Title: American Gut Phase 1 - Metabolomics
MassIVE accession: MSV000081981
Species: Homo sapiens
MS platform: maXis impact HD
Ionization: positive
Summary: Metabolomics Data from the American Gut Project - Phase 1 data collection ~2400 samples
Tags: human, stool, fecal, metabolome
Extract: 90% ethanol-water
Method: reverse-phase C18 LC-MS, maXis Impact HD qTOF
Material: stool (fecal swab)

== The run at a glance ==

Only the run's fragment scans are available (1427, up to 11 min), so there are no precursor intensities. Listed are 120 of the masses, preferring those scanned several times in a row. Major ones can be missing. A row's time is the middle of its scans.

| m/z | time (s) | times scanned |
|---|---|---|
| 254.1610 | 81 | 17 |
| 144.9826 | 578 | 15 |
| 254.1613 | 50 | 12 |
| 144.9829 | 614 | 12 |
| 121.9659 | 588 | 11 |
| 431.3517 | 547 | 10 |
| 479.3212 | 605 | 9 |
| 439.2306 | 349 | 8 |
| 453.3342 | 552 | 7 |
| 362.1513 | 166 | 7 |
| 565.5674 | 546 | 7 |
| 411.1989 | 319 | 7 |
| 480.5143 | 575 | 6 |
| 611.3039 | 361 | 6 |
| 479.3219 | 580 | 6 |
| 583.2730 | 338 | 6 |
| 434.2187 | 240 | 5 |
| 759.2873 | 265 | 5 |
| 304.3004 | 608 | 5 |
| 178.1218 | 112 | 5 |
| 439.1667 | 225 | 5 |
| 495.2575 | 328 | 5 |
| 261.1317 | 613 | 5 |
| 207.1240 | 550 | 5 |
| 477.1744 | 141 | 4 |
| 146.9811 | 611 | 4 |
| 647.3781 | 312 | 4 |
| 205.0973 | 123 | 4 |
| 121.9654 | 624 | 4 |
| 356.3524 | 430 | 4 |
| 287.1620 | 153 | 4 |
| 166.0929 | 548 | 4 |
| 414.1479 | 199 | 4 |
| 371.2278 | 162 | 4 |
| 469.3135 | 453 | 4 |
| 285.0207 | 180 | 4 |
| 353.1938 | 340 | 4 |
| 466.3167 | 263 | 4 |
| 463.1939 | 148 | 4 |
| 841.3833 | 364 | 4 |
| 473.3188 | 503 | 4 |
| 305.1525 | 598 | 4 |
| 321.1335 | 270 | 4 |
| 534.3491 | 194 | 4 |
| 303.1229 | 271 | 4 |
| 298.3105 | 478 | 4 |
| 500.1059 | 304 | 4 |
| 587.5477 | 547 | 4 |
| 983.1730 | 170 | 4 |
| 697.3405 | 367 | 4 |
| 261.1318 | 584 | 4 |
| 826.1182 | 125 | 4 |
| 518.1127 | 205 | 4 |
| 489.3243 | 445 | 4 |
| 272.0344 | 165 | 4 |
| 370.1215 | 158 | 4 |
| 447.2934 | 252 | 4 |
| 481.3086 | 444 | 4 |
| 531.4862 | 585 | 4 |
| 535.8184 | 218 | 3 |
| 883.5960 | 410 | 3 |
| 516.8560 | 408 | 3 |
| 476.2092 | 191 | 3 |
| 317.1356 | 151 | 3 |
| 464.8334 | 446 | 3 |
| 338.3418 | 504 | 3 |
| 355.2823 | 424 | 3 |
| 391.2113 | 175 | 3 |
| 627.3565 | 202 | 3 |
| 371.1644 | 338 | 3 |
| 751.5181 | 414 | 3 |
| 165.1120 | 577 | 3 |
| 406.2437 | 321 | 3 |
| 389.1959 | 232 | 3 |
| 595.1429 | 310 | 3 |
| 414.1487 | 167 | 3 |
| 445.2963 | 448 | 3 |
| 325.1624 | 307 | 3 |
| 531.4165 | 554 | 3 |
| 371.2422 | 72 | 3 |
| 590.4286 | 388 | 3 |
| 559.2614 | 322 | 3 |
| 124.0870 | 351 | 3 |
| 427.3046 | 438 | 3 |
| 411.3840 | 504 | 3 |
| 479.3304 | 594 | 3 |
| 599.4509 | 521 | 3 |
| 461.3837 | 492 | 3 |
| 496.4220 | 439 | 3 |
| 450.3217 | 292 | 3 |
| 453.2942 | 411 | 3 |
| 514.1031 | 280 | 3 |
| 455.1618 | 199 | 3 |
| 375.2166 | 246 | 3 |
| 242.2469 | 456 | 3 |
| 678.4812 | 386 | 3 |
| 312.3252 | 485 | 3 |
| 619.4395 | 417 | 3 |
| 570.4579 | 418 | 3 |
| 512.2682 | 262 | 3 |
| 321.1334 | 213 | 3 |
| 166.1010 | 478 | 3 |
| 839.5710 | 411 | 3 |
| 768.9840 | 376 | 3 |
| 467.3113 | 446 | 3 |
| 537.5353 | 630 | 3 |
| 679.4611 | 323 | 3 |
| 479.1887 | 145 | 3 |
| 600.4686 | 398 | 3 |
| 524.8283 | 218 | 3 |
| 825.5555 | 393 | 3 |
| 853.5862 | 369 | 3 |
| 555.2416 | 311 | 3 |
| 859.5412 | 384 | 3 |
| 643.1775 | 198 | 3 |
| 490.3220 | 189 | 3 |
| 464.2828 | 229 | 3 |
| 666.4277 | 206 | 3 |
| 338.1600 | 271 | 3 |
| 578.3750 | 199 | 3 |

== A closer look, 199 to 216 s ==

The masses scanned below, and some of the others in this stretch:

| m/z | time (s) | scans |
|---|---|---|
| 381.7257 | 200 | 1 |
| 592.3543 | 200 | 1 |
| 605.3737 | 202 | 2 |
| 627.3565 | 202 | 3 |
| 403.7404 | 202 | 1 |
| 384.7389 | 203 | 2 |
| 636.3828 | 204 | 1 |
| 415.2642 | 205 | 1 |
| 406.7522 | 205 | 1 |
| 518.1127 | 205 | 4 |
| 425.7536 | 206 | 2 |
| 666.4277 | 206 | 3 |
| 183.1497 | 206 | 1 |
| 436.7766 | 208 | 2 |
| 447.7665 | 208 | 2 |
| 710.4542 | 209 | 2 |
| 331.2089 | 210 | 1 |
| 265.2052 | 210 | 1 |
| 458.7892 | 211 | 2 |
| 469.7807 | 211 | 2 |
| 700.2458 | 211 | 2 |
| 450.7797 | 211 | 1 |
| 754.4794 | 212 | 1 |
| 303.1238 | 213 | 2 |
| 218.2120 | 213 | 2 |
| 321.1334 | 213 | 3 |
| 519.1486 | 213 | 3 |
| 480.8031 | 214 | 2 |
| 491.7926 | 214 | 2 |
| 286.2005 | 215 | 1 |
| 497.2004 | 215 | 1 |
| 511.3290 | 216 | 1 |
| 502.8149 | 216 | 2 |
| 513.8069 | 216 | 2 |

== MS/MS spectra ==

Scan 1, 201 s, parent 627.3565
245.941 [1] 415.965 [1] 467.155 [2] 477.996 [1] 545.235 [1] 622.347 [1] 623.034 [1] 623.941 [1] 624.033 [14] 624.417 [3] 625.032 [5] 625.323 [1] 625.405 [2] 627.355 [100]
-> Ion formula probably C27H56NaO14+. Another ion of the same compound would help confirm this.

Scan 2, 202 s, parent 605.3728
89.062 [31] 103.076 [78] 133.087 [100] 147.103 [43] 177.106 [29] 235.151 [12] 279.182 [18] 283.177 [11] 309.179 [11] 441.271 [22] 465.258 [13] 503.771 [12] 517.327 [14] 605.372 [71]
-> Likely COCCOCCOCCOCCOCCOCCOCCOCCOCCOCCOCCOCCOCCO (C27H56O14, [M+H]+). Class: Organooxygen compounds.
Structure candidates for C27H56O14 [M+H]+, most likely first: COCCOCCOCCOCCOCCOCCOCCOCCOCCOCCOCCOCCOCCO 0.72 | other 0.28
Peak assignments: m/z 103.076 C5H11O2+ | m/z 133.087 C6H13O3+ | m/z 279.182 C13H27O6+ | m/z 283.177 C12H27O7+ | m/z 441.271 C20H41O10+ | m/z 605.372 C27H57O14+ precursor

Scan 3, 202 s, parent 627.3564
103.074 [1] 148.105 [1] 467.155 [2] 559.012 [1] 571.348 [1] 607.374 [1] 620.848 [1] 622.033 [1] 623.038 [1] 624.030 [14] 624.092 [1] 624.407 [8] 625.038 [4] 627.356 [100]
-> Elutes with scan 2, and the two masses fit one molecule, C27H56O14, as [M+H]+ there and [M+Na]+ here. So this ion is probably C27H56NaO14+.

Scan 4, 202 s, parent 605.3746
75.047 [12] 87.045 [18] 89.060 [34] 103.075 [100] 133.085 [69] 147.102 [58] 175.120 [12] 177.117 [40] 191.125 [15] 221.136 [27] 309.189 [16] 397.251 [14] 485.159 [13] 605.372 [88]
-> [M+H]+ of C27H56O14; best candidate, uncertain: COCCOCCOCCOCCOCCOCCOCCOCCOCCOCCOCCOCCOCCO. A better scan would help confirm this.
Structure candidates for C27H56O14 [M+H]+, most likely first: COCCOCCOCCOCCOCCOCCOCCOCCOCCOCCOCCOCCOCCO 0.66 | other 0.34
Peak assignments: m/z 89.060 C4H9O2+ | m/z 103.075 C5H11O2+ | m/z 133.085 C6H13O3+ | m/z 147.102 C7H15O3+ | m/z 605.372 C27H57O14+ precursor

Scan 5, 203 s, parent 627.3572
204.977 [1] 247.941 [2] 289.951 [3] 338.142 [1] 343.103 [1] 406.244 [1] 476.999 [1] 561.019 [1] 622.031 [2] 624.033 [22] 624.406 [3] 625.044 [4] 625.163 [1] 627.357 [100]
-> Appears at about the same time as scan 2, and together they fit one molecule, C27H56O14, as [M+H]+ there and [M+Na]+ here. So this ion is probably C27H56NaO14+.

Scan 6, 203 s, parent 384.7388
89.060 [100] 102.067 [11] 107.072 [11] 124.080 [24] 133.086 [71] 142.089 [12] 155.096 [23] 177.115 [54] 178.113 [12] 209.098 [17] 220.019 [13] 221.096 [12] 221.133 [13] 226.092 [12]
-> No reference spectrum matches. No confident formula. By mass alone: 89.060 C4H9O2+.

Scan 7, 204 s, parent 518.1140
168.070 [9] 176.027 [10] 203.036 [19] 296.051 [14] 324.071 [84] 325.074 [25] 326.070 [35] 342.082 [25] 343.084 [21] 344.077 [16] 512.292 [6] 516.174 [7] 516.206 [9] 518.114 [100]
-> [M+H]+ of C24H21ClFN3O7; a weak lead is 1-hydroxymidazolam beta-glucuronide, O=C(O)C1OC(OCc2ncc3n2-c2ccc(Cl)cc2C(c2ccccc2F)=NC3)C(O)C(O)C1O or something close to it. Class: Benzodiazepines.
Peak assignments: m/z 168.070 C5H12ClFN3+ | m/z 203.036 C8H8FO5+ | m/z 296.051 C11H10N3O7+ | m/z 324.071 C18H12ClFN3+ | m/z 344.077 C17H14NO7+ | m/z 518.114 C24H22ClFN3O7+ precursor

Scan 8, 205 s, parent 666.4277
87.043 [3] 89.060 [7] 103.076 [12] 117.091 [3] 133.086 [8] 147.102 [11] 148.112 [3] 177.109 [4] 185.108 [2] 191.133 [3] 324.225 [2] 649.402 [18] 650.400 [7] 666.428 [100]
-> Composition C29H64NO15+; not identified further. Class: Organooxygen compounds.
Peak assignments: m/z 89.060 C4H9O2+ | m/z 103.076 C5H11O2+ | m/z 117.091 C6H13O2+ | m/z 133.086 C6H13O3+ | m/z 147.102 C7H15O3+ | m/z 649.402 C29H61O15+ loss of NH3 | m/z 650.400 C28H60NO15+ loss of CH4 | m/z 666.428 C29H64NO15+ precursor

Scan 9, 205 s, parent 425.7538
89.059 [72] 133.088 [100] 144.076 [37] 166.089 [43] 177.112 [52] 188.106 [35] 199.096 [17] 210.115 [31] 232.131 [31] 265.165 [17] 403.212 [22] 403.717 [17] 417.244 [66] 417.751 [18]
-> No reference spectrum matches. No confident formula. By mass alone: 144.076 C5H10N3O2+, 89.059 C4H9O2+.

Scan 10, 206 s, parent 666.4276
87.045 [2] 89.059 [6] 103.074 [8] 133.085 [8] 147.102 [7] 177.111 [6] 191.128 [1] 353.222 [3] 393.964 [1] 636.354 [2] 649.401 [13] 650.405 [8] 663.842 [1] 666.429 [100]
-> Ion formula probably C29H64NO15+. A better scan would help confirm this.
Structure candidates for C29H60O15 [M+NH4]+, most likely first: COCCOCCOCCOCCOCCOCCOCCOCCOCCOCCOCCOCCOCCOCCO 0.27 | other 0.73
Peak assignments: m/z 89.059 C4H9O2+ | m/z 133.085 C6H13O3+ | m/z 147.102 C7H15O3+ | m/z 191.128 C9H19O4+ | m/z 353.222 C19H31NO5+• | m/z 649.401 C29H61O15+ loss of NH3 | m/z 666.429 C29H64NO15+ precursor

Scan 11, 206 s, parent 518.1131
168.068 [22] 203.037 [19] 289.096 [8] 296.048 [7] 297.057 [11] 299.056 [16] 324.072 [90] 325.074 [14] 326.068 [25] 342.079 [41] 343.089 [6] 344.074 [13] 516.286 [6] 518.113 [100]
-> [M+H]+ of C24H21ClFN3O7; a weak lead is 1-hydroxymidazolam beta-glucuronide, O=C(O)C1OC(OCc2ncc3n2-c2ccc(Cl)cc2C(c2ccccc2F)=NC3)C(O)C(O)C1O or something close to it. Class: Benzodiazepines.
Peak assignments: m/z 168.068 C5H11FNO4+ | m/z 203.037 C11H8ClN2+ | m/z 297.057 C17H10FO4+ | m/z 344.074 C21H11FNO3+ | m/z 518.113 C24H22ClFN3O7+ precursor

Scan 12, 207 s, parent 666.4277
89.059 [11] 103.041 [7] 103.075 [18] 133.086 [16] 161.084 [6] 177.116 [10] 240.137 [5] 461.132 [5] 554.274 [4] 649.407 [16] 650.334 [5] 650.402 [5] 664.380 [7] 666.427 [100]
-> Ion formula probably C29H64NO15+.

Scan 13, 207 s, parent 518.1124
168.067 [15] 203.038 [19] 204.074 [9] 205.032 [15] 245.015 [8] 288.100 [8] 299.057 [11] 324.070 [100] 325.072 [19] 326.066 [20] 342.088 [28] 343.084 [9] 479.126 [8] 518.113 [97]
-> Ion C24H22ClFN3O7+, likely [M+H]+ of C24H21ClFN3O7; structure open. Class: Benzodiazepines.
Structure candidates for C24H21ClFN3O7 [M+H]+, most likely first: 1-hydroxymidazolam beta-glucuronide, O=C(O)C1OC(OCc2ncc3n2-c2ccc(Cl)cc2C(c2ccccc2F)=NC3)C(O)C(O)C1O 0.28 | O=C(O)C1OC(OCc2cnc3n2-c2ccc(Cl)cc2C(c2ccccc2F)=NC3)C(O)C(O)C1O 0.22 | 4-hydroxymidazolam beta-glucuronide, Cc1ncc2n1-c1ccc(Cl)cc1C(c1ccccc1F)=NC2OC1OC(C(=O)O)C(O)C(O)C1O 0.15 | other 0.35
Peak assignments: m/z 168.067 C5H11FNO4+ | m/z 324.070 C18H12ClFN3+ | m/z 518.113 C24H22ClFN3O7+ precursor

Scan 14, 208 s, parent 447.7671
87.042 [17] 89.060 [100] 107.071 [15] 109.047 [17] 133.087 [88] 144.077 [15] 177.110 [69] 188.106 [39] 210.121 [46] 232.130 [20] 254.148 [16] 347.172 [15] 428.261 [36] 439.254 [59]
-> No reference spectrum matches. No confident formula. By mass alone: 133.087 C6H13O3+, 107.071 C4H11O3+, 89.060 C4H9O2+.

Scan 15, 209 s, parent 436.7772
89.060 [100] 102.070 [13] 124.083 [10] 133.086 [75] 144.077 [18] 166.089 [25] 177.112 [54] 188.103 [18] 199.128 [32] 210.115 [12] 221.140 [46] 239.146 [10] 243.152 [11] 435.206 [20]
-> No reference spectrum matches. No confident formula. By mass alone: 133.086 C6H13O3+, 89.060 C4H9O2+.

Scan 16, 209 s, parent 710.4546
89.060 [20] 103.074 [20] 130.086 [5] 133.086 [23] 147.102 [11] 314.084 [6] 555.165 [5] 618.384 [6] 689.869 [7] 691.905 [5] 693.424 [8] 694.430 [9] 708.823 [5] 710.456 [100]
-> Ion formula probably C31H68NO16+.

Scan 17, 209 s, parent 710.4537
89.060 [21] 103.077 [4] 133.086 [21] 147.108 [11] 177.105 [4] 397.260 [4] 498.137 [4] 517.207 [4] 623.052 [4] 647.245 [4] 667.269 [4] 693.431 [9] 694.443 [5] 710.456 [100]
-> Likely COCCOCCOCCOCCOCCOCCOCCOCCOCCOCCOCCOCCOCCOCCOCCO (C31H64O16, [M+NH4]+).

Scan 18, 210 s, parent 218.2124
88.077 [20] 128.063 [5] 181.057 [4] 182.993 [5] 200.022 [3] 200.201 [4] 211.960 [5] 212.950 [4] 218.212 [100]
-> Ion formula probably C12H28NO2+.

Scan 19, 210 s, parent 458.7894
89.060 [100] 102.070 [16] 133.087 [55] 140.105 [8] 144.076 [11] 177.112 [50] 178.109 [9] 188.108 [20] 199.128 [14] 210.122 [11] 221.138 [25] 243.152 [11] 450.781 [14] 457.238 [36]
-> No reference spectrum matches. No confident formula. By mass alone: 144.076 C5H10N3O2+, 133.087 C6H13O3+, 89.060 C4H9O2+.

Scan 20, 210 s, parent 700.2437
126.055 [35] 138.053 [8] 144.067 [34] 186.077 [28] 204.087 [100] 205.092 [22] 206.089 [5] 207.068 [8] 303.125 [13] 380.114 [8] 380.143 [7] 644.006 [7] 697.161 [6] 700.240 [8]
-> Composition C31H42NO17+; not identified further. Class: Organooxygen compounds.
Peak assignments: m/z 126.055 C6H8NO2+ | m/z 186.077 C8H12NO4+ | m/z 204.087 C8H14NO5+ | m/z 303.125 C17H19O5+ | m/z 380.114 C21H18NO6+ | m/z 380.143 C29H18N+ | m/z 700.240 C31H42NO17+ precursor

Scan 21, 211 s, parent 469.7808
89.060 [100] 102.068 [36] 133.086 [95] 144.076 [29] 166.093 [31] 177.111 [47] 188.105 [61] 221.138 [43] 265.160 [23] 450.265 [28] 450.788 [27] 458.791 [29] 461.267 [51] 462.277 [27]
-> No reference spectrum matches. No confident formula. By mass alone: 133.086 C6H13O3+, 89.060 C4H9O2+.

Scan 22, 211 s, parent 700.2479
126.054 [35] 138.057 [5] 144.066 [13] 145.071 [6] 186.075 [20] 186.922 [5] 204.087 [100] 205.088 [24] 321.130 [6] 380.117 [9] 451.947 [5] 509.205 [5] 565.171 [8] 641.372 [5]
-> Composition C31H42NO17+; not identified further. Class: Organooxygen compounds. A better scan would help confirm this.
Peak assignments: m/z 144.066 C6H10NO3+ | m/z 204.087 C8H14NO5+ | m/z 565.171 C30H29O11+

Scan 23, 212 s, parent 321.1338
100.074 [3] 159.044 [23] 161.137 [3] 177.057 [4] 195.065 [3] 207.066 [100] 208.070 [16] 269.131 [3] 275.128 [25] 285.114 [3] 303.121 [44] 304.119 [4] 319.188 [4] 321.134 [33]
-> Ion formula probably C17H21O6+. Another ion of the same compound would help confirm this.
Peak assignments: m/z 159.044 C10H7O2+ | m/z 207.066 C11H11O4+ | m/z 275.128 C16H19O4+ loss of CH2O2 | m/z 321.134 C17H21O6+ precursor

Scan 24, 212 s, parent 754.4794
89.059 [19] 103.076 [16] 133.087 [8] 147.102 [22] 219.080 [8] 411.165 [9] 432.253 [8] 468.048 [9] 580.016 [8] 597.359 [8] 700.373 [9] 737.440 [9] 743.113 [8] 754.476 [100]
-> Likely COCCOCCOCCOCCOCCOCCOCCOCCOCCOCCOCCOCCOCCOCCOCCOCCO (C33H68O17, [M+NH4]+).

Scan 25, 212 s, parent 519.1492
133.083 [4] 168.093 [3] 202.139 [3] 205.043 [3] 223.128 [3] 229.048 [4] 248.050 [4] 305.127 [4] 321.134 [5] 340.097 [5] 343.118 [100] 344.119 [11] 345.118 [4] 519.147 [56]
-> [M+Na]+ of C23H28O12; a weak lead is mycophenolic acid acyl glucuronide, COc1c(C)c2c(c(O)c1CC=C(C)CCC(=O)OC1OC(C(=O)O)C(O)C(O)C1O)C(=O)OC2 or something close to it. Class: Organooxygen compounds. A better scan would help confirm this.
Peak assignments: m/z 321.134 C17H21O6+ | m/z 519.147 C23H28NaO12+ precursor

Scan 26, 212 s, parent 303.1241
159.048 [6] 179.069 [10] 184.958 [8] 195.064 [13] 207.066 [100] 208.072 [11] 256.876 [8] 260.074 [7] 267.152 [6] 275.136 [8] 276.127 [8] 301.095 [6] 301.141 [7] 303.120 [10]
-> Ion formula probably C17H19O5+. Class: Isocoumarans.
Peak assignments: m/z 207.066 C11H11O4+ loss of C6H8O | m/z 208.072 C11H12O4+• | m/z 303.120 C17H19O5+ precursor

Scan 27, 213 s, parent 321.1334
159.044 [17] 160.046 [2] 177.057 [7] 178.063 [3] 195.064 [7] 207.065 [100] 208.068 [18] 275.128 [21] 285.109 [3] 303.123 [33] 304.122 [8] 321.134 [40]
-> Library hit: mycophenolic acid; C17H20O6; [M+H]+; COc1c(C)c2c(c(O)c1CC=C(C)CCC(=O)O)C(=O)OC2. Class: Organoheterocyclic compounds > Isocoumarans.
Peak assignments: m/z 159.044 C10H7O2+ | m/z 207.065 C11H11O4+ | m/z 275.128 C16H19O4+ loss of CH2O2 | m/z 303.123 C17H19O5+ loss of H2O | m/z 321.134 C17H21O6+ precursor

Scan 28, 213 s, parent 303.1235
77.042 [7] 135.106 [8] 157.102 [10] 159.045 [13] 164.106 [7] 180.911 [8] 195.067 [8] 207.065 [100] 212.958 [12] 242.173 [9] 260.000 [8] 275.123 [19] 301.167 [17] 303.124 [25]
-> Comes out with scan 27, and together they fit one molecule, C17H20O6, as [M+H]+ there and [M+H-H2O]+ here. That would make the ion C17H19O5+.
Peak assignments: m/z 157.102 C12H13+ | m/z 159.045 C10H7O2+ | m/z 207.065 C11H11O4+ loss of C6H8O | m/z 303.124 C17H19O5+ precursor

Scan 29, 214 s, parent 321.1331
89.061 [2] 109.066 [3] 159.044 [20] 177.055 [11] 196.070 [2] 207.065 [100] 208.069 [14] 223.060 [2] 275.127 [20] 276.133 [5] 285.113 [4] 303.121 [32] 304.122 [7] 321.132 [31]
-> mycophenolic acid, COc1c(C)c2c(c(O)c1CC=C(C)CCC(=O)O)C(=O)OC2 or a close isomer (C17H20O6, [M+H]+). Class: Isocoumarans.
Structure candidates for C17H20O6 [M+H]+, most likely first: mycophenolic acid, COc1c(C)c2c(c(O)c1CC=C(C)CCC(=O)O)C(=O)OC2 0.38 | COc1c(C)c2c(c(O)c1CC=C(C)CCC(=O)O)CC(=O)O2 0.04 | other 0.58
Peak assignments: m/z 159.044 C10H7O2+ | m/z 177.055 C10H9O3+ | m/z 207.065 C11H11O4+ | m/z 275.127 C16H19O4+ loss of CH2O2 | m/z 321.132 C17H21O6+ precursor

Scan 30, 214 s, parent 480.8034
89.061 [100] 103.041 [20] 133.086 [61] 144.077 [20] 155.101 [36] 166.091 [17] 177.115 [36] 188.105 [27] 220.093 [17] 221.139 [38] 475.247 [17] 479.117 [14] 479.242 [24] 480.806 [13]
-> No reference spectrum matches. No confident formula. By mass alone: 144.077 C5H10N3O2+, 89.061 C4H9O2+.

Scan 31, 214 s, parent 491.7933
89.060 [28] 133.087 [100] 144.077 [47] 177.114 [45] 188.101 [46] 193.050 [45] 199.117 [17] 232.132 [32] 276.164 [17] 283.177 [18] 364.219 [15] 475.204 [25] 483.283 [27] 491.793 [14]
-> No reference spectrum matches. No confident formula. By mass alone: 144.077 C5H10N3O2+, 89.060 C4H9O2+.

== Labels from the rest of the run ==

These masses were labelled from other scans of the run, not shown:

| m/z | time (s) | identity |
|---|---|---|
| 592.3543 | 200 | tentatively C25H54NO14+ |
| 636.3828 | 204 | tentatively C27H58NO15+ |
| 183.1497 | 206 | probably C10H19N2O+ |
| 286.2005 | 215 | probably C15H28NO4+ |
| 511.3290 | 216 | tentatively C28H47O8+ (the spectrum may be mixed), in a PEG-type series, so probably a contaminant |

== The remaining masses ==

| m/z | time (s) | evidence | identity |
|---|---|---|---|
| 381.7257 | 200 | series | likely an ethoxylated polymer, in a series with steps of C2H4O |
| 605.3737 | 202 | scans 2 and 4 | likely COCCOCCOCCOCCOCCOCCOCCOCCOCCOCCOCCOCCOCCO, C27H56O14 [M+H]+, usually a lab contaminant |
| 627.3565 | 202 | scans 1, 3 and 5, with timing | probably [M+Na]+ of the molecule that gives 605.3737 (likely COCCOCCOCCOCCOCCOCCOCCOCCOCCOCCOCCOCCOCCO), usually a lab contaminant |
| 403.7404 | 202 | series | likely an ethoxylated polymer, in a series with steps of C2H4O |
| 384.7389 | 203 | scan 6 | no label |
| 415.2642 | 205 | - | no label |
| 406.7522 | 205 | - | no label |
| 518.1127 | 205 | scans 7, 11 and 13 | tentatively 1-hydroxymidazolam beta-glucuronide or an isomer, C24H21ClFN3O7 [M+H]+ |
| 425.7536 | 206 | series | likely an ethoxylated polymer, in a series with steps of C2H4O |
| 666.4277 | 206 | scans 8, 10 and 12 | C29H64NO15+ |
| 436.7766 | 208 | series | likely an ethoxylated polymer, in a series with steps of C2H4O |
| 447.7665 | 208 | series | likely an ethoxylated polymer, in a series with steps of C2H4O |
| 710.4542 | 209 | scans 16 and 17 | likely COCCOCCOCCOCCOCCOCCOCCOCCOCCOCCOCCOCCOCCOCCOCCO, C31H64O16 [M+NH4]+, usually a lab contaminant |
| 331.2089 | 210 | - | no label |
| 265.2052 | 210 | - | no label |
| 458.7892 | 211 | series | likely an ethoxylated polymer, in a series with steps of C2H4O |
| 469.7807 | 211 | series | likely an ethoxylated polymer, in a series with steps of C2H4O |
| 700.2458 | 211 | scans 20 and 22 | C31H42NO17+ |
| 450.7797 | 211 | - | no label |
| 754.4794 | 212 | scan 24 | likely COCCOCCOCCOCCOCCOCCOCCOCCOCCOCCOCCOCCOCCOCCOCCOCCO, C33H68O17 [M+NH4]+, usually a lab contaminant |
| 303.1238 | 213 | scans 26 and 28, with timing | probably [M+H-H2O]+ of the molecule that gives 321.1334 (putatively mycophenolic acid) |
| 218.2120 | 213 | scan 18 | tentatively C12H28NO2+ |
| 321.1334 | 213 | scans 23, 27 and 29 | putatively mycophenolic acid, C17H20O6 [M+H]+ |
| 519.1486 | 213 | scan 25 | tentatively mycophenolic acid acyl glucuronide or an isomer, C23H28O12 [M+Na]+ |
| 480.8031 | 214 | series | likely an ethoxylated polymer, in a series with steps of C2H4O |
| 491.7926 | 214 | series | likely an ethoxylated polymer, in a series with steps of C2H4O |
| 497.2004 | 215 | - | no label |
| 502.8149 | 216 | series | likely an ethoxylated polymer, in a series with steps of C2H4O |
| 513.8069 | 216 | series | likely an ethoxylated polymer, in a series with steps of C2H4O |

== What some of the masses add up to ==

- At 202 s, 2 masses probably come from one molecule, likely COCCOCCOCCOCCOCCOCCOCCOCCOCCOCCOCCOCCOCCO (C27H56O14), usually a lab contaminant: 605.3737 [M+H]+ and 627.3565 [M+Na]+.
- At 213 s, 2 masses probably come from one molecule, putatively mycophenolic acid (C17H20O6): 321.1334 [M+H]+ and 303.1238 [M+H-H2O]+.